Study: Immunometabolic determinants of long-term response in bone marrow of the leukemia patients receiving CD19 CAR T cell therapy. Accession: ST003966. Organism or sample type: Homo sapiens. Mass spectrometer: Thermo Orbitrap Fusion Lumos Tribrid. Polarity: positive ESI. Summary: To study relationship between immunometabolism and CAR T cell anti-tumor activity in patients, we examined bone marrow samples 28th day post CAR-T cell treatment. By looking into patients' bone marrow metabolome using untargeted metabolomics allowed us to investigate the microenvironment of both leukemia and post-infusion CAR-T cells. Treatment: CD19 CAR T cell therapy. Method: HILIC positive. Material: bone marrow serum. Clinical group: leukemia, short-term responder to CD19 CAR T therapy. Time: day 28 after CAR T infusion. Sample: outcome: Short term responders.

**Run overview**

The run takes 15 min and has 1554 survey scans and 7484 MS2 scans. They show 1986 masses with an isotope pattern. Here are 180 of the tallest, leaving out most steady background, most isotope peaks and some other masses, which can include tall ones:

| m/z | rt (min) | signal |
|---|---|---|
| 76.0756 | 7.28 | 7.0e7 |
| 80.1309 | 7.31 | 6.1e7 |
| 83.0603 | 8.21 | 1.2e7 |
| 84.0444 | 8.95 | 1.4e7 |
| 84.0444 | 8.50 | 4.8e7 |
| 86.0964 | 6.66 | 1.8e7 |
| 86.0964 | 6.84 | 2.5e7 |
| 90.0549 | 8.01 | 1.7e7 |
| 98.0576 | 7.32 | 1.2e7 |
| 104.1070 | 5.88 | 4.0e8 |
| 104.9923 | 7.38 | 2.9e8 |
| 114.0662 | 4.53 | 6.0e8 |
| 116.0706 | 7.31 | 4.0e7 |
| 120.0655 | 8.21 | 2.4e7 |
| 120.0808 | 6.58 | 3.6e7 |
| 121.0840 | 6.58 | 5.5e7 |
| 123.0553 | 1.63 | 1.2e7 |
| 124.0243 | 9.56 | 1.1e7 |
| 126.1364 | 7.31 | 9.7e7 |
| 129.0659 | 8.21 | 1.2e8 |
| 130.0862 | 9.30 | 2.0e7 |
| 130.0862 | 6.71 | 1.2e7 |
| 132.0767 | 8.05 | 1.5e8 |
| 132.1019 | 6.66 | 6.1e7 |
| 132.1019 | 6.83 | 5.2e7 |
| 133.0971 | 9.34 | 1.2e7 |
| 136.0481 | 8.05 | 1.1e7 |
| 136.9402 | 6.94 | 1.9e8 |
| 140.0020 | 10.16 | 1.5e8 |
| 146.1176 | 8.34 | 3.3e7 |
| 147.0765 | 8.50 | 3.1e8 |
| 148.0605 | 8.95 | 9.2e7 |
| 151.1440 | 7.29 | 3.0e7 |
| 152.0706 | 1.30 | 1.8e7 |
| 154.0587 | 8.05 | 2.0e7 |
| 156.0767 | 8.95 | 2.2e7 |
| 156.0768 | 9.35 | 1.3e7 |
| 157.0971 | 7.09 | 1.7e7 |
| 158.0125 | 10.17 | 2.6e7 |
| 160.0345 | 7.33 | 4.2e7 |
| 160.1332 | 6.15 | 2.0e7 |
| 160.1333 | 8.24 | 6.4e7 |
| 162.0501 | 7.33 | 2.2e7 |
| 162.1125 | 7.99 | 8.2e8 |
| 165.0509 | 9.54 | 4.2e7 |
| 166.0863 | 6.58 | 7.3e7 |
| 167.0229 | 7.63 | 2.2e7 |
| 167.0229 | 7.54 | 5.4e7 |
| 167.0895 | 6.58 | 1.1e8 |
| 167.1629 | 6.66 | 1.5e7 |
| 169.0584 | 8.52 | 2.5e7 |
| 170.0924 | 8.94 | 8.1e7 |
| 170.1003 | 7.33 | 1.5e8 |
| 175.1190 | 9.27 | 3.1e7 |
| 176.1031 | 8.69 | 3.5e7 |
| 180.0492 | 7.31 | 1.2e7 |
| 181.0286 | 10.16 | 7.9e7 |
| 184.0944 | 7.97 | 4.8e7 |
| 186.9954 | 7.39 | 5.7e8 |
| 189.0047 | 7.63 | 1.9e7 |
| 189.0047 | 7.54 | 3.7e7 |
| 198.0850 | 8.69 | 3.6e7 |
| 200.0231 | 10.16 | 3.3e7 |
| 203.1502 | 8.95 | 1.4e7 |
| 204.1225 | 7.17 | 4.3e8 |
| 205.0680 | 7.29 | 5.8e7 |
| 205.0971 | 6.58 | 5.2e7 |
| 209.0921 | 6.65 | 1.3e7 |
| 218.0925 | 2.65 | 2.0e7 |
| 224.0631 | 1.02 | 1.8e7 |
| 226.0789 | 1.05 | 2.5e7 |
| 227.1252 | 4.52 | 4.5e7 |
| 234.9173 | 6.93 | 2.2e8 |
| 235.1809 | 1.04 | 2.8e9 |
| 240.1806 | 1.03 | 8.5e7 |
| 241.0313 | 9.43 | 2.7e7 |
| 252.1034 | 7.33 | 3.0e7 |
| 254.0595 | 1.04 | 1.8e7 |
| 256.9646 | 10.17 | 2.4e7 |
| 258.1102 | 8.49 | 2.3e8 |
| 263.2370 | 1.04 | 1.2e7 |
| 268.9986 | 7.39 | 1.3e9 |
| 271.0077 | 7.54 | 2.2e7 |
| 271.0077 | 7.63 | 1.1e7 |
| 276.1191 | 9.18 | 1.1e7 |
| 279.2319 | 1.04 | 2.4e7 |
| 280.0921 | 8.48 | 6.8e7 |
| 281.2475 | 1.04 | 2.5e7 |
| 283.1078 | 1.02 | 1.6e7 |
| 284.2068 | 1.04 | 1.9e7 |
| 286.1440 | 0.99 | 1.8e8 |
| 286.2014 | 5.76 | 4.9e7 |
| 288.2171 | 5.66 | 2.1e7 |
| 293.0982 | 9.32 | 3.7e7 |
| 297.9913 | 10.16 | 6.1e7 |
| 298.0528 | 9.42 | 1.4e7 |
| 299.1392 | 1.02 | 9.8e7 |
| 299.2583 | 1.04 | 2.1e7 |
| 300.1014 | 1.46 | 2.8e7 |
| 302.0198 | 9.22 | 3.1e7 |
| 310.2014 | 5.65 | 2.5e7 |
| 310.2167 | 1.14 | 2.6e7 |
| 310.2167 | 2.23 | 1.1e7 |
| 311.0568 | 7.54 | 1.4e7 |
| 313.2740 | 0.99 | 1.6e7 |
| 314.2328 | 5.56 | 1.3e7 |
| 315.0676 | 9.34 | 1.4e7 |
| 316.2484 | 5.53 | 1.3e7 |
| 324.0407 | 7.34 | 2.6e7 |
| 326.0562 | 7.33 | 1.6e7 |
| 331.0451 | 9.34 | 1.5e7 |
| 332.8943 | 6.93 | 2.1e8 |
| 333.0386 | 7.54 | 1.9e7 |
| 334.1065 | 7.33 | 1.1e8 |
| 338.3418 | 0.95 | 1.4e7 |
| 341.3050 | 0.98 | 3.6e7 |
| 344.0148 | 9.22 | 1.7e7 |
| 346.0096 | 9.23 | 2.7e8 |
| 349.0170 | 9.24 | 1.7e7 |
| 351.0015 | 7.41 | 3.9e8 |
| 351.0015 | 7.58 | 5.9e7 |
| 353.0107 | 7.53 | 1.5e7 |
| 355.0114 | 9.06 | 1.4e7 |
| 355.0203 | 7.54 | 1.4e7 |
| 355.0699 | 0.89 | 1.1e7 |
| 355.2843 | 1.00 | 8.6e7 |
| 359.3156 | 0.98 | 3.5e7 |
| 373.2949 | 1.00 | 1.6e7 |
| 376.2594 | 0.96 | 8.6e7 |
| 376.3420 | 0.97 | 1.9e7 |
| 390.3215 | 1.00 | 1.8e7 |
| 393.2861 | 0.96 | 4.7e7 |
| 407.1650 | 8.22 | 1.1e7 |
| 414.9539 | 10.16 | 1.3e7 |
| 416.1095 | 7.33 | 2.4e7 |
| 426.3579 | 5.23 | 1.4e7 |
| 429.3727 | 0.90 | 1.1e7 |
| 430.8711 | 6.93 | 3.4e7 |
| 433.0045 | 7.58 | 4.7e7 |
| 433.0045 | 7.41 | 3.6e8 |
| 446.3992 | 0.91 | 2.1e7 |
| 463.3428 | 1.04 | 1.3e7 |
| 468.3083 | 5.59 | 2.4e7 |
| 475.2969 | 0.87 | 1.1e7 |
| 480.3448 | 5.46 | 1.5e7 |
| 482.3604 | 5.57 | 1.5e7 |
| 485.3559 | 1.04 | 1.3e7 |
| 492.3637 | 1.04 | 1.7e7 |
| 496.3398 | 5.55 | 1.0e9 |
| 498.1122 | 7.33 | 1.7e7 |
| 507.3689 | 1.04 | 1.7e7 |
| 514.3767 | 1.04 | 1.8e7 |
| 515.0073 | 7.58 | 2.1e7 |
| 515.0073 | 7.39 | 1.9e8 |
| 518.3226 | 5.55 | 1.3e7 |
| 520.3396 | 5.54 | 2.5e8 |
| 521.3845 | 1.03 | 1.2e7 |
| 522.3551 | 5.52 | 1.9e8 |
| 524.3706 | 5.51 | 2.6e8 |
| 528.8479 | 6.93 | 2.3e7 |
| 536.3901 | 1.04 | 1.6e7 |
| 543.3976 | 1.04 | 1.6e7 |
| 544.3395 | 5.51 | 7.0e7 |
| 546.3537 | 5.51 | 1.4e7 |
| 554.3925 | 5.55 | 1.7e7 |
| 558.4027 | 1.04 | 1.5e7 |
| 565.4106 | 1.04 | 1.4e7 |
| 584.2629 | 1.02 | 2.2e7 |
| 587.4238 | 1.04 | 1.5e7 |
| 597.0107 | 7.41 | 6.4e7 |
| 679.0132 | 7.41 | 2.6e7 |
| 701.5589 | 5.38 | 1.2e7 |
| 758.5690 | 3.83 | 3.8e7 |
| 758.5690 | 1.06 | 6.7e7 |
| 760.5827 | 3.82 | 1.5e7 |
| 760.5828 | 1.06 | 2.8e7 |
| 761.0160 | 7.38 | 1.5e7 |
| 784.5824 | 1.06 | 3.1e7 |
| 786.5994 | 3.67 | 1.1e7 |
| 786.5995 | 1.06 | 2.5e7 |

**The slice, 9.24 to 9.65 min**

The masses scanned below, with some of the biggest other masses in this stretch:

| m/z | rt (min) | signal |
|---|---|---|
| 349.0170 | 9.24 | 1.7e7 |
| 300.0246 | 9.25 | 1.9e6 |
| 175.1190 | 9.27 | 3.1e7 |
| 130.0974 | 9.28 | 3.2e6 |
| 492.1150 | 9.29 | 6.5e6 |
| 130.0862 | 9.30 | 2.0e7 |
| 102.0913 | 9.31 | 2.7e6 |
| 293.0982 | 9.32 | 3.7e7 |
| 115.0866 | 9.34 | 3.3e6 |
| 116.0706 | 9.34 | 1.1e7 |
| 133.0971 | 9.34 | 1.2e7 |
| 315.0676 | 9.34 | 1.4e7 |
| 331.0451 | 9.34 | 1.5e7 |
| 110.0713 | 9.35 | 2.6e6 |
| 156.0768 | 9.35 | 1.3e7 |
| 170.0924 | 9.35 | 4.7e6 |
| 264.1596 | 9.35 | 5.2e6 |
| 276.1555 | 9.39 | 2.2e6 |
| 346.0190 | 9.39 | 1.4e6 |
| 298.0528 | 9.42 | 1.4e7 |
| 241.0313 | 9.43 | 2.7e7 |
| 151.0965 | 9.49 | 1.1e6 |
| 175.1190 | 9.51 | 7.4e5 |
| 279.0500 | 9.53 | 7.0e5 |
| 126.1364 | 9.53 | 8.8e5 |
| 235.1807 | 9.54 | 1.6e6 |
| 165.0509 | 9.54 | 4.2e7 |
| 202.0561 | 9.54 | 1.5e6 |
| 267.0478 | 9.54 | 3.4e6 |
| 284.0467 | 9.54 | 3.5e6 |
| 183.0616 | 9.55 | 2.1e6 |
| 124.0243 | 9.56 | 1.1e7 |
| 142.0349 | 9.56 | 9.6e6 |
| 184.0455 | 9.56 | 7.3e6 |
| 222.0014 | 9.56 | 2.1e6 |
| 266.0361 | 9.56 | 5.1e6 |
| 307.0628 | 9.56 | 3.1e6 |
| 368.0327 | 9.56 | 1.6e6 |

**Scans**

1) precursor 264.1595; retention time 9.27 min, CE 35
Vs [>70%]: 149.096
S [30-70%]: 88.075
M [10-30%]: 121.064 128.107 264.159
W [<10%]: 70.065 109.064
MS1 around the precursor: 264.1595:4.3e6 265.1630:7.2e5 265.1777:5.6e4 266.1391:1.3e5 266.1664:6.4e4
The ion is C15H22NO3+. Estimated probability 1.00.
Fragment ions: m/z 264.159 C15H22NO3+ (precursor); m/z 149.096 C10H13O+; m/z 128.107 C7H14NO+; m/z 121.064 C8H9O+; m/z 109.064 C7H9O+; m/z 88.075 C4H10NO+; m/z 70.065 C4H8N+

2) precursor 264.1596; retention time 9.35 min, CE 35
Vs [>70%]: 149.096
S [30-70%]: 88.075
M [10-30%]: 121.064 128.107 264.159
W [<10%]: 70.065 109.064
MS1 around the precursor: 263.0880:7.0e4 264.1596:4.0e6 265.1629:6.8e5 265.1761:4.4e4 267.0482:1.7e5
The ion is C15H22NO3+. Estimated probability 1.00.
Fragment ions: m/z 264.159 C15H22NO3+ (precursor); m/z 149.096 C10H13O+; m/z 128.107 C7H14NO+; m/z 121.064 C8H9O+; m/z 109.064 C7H9O+; m/z 88.075 C4H10NO+; m/z 70.065 C4H8N+

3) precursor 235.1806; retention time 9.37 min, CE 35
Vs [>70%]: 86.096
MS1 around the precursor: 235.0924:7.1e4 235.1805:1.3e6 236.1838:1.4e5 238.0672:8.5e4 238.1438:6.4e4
Ion C14H23N2O+, likely [M+H]+ of C14H22N2O; structure open. Estimated probability 0.99.
Fragment ions: m/z 86.096 C5H12N+

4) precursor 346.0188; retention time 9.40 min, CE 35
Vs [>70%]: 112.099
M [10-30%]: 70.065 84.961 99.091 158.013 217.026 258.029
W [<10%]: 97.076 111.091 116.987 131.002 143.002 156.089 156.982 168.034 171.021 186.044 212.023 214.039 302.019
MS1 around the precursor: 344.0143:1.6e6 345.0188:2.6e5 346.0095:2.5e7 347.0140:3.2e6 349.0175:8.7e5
Low-mass fragments fit 111.091 C6H11N2+, 99.091 C5H11N2+, 97.076 C5H9N2+, 70.065 C4H8N+. Often a marker: 70.065 (proline immonium); isomers are possible. No confident formula. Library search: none. The spectrum may be mixed.

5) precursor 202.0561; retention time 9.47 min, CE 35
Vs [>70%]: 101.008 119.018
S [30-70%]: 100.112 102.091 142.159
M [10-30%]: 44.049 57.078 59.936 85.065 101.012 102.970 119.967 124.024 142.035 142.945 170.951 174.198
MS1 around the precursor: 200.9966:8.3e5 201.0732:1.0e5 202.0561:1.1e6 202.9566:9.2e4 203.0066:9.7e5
Mass differences fit C2H4O2 to 142.035. No confident formula. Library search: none.

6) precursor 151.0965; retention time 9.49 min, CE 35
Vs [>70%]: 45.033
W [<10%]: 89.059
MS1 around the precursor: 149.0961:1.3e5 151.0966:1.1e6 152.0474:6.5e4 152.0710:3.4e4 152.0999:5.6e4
[M+H]+ of C6H14O4, probably Triethylene glycol, OCCOCCOCCO. Estimated probability 0.77. Likely class: Organooxygen compounds.
Candidates for C6H14O4 [M+H]+, with the chance of each: Triethylene glycol, OCCOCCOCCO (0.77); not listed (0.23)
Fragment ions: m/z 89.059 C4H9O2+ (C2H6O2 lost); m/z 45.033 C2H5O+

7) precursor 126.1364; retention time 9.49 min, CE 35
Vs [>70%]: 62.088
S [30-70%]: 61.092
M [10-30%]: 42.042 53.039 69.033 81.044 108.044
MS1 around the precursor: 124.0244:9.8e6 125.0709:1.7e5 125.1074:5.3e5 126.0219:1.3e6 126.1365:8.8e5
No confident formula. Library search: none. The spectrum may be mixed.

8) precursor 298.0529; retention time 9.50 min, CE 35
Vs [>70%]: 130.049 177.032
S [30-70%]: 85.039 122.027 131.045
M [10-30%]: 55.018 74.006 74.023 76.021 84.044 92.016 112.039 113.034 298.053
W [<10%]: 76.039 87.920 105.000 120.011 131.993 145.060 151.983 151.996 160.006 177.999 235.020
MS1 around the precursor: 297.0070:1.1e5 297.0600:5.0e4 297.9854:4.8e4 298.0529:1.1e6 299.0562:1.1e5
[M+H]+ of C8H15N3O5S2; probably Cystinylglycine, NC(CSSCC(N)C(=O)NCC(=O)O)C(=O)O or a near isomer. Estimated probability 0.83.
Fragment ions: m/z 298.053 C8H16N3O5S2+ (precursor); m/z 235.020 C7H11N2O3S2+ (CH5NO2 lost); m/z 177.999 C5H8NO2S2+; m/z 177.032 C5H9N2O3S+; m/z 160.006 C5H6NO3S+; m/z 151.983 C3H6NO2S2+; m/z 145.060 C5H9N2O3+; m/z 131.045 C4H7N2O3+; m/z 130.049 C5H8NO3+; m/z 122.027 C3H8NO2S+; m/z 120.011 C3H6NO2S+; m/z 113.034 C4H5N2O2+; m/z 112.039 C5H6NO2+; m/z 105.000 C3H5O2S+; m/z 92.016 C2H6NOS+; m/z 85.039 C3H5N2O+; m/z 84.044 C4H6NO+; m/z 76.039 C2H6NO2+; m/z 76.021 C2H6NS+; m/z 74.023 C2H4NO2+; m/z 74.006 C2H4NS+; m/z 55.018 C3H3O+

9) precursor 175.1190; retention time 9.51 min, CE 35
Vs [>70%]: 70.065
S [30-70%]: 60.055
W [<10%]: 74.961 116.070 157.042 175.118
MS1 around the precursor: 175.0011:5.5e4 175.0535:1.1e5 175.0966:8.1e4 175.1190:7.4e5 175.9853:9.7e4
[M+H]+ of Arginine (C6H14N4O2); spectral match. N=C(N)NCCCC(N)C(=O)O.
Fragment ions: m/z 175.118 C6H15N4O2+ (precursor); m/z 116.070 C5H10NO2+ (CH5N3 lost); m/z 70.065 C4H8N+

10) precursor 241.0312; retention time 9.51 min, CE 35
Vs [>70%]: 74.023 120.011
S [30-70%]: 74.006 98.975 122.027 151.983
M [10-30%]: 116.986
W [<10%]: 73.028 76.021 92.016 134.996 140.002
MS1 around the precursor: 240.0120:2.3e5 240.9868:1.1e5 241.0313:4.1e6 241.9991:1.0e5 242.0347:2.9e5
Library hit: Cystine; C6H12N2O4S2; [M+H]+; NC(CSSCC(N)C(=O)O)C(=O)O.
Fragment ions: m/z 151.983 C3H6NO2S2+ (C3H7NO2 lost); m/z 122.027 C3H8NO2S+; m/z 120.011 C3H6NO2S+; m/z 92.016 C2H6NOS+; m/z 76.021 C2H6NS+; m/z 74.023 C2H4NO2+; m/z 74.006 C2H4NS+; m/z 73.028 C3H5O2+

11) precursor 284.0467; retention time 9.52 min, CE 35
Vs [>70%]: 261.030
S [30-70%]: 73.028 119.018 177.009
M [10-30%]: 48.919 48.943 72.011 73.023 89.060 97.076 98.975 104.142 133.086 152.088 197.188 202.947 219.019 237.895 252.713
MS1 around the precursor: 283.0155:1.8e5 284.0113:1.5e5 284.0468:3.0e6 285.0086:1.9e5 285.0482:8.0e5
Low-mass fragments fit 73.028 C3H5O2+. No confident formula. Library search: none.

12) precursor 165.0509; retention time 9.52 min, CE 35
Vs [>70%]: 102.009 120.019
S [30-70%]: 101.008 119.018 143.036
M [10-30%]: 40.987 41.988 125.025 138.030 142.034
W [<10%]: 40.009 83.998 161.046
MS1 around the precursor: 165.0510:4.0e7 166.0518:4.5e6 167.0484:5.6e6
Probably not a sample metabolite as such: magnesium adduct ion, MgC6H9N2O2+. A better scan would help confirm this. Estimated probability 0.74.

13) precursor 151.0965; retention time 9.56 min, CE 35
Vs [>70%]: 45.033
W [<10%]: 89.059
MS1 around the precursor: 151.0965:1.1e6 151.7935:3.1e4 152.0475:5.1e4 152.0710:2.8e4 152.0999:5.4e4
[M+H]+ of C6H14O4, probably Triethylene glycol, OCCOCCOCCO. Estimated probability 0.77.
Candidates for C6H14O4 [M+H]+, with the chance of each: Triethylene glycol, OCCOCCOCCO (0.77); not listed (0.23)
Fragment ions: m/z 89.059 C4H9O2+ (C2H6O2 lost); m/z 45.033 C2H5O+

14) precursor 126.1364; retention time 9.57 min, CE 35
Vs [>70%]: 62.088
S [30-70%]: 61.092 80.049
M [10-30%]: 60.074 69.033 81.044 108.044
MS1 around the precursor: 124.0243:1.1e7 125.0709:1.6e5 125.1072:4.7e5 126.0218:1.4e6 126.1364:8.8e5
No confident formula. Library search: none. The spectrum may be mixed.

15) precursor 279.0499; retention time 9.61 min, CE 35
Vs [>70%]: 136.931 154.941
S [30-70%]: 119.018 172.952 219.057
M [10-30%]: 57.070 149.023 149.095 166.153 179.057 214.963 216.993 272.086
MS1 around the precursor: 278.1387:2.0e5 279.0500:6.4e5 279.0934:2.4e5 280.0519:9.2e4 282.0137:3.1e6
Low-mass fragments fit 57.070 C4H9+. No confident formula. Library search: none.

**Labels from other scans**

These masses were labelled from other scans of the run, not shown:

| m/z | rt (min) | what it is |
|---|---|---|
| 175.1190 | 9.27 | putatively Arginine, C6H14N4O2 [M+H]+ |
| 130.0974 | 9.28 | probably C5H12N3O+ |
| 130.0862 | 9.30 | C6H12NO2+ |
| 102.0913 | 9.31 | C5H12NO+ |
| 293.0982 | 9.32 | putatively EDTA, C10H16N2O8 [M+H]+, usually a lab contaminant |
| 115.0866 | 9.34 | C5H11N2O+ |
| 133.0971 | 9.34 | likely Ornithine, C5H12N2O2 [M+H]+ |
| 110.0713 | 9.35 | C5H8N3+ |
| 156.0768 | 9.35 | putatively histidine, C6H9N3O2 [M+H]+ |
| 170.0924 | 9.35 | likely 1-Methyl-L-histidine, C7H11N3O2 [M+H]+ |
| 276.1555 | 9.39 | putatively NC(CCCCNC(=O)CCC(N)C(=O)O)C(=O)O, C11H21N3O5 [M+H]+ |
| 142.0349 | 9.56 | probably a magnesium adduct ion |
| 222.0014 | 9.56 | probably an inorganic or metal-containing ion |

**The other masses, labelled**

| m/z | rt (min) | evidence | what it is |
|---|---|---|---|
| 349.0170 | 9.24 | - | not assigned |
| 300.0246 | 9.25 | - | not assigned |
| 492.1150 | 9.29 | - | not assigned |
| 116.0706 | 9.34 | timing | probably [M+H-NH3]+ of the molecule that gives 133.0971 (likely Ornithine) |
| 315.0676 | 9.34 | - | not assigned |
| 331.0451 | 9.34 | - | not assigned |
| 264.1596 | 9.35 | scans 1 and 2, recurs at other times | C15H22NO3+ (perhaps background, or a peak's tail) |
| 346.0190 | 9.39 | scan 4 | not assigned |
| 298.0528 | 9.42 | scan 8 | likely Cystinylglycine or an isomer, C8H15N3O5S2 [M+H]+ |
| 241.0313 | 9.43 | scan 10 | putatively Cystine, C6H12N2O4S2 [M+H]+ |
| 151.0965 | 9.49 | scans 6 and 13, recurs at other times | likely Triethylene glycol, C6H14O4 [M+H]+, usually a lab contaminant (perhaps background, or a peak's tail) |
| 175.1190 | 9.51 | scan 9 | putatively Arginine, C6H14N4O2 [M+H]+ |
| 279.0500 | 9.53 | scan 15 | not assigned |
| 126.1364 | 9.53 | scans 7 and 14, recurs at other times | not assigned (perhaps background, or a peak's tail) |
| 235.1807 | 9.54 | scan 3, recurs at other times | probably C14H22N2O [M+H]+ (perhaps background, or a peak's tail) |
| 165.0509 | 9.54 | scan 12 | probably a magnesium adduct ion |
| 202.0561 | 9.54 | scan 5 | not assigned |
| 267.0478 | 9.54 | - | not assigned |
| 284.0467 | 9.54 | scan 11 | not assigned |
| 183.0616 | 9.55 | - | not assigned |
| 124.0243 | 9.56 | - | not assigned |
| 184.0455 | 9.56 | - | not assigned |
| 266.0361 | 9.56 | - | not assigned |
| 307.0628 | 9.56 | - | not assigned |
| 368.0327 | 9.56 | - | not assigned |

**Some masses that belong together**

- At 9.34 min, 2 masses probably come from one molecule, likely Ornithine (C5H12N2O2): 133.0971 [M+H]+ and 116.0706 [M+H-NH3]+.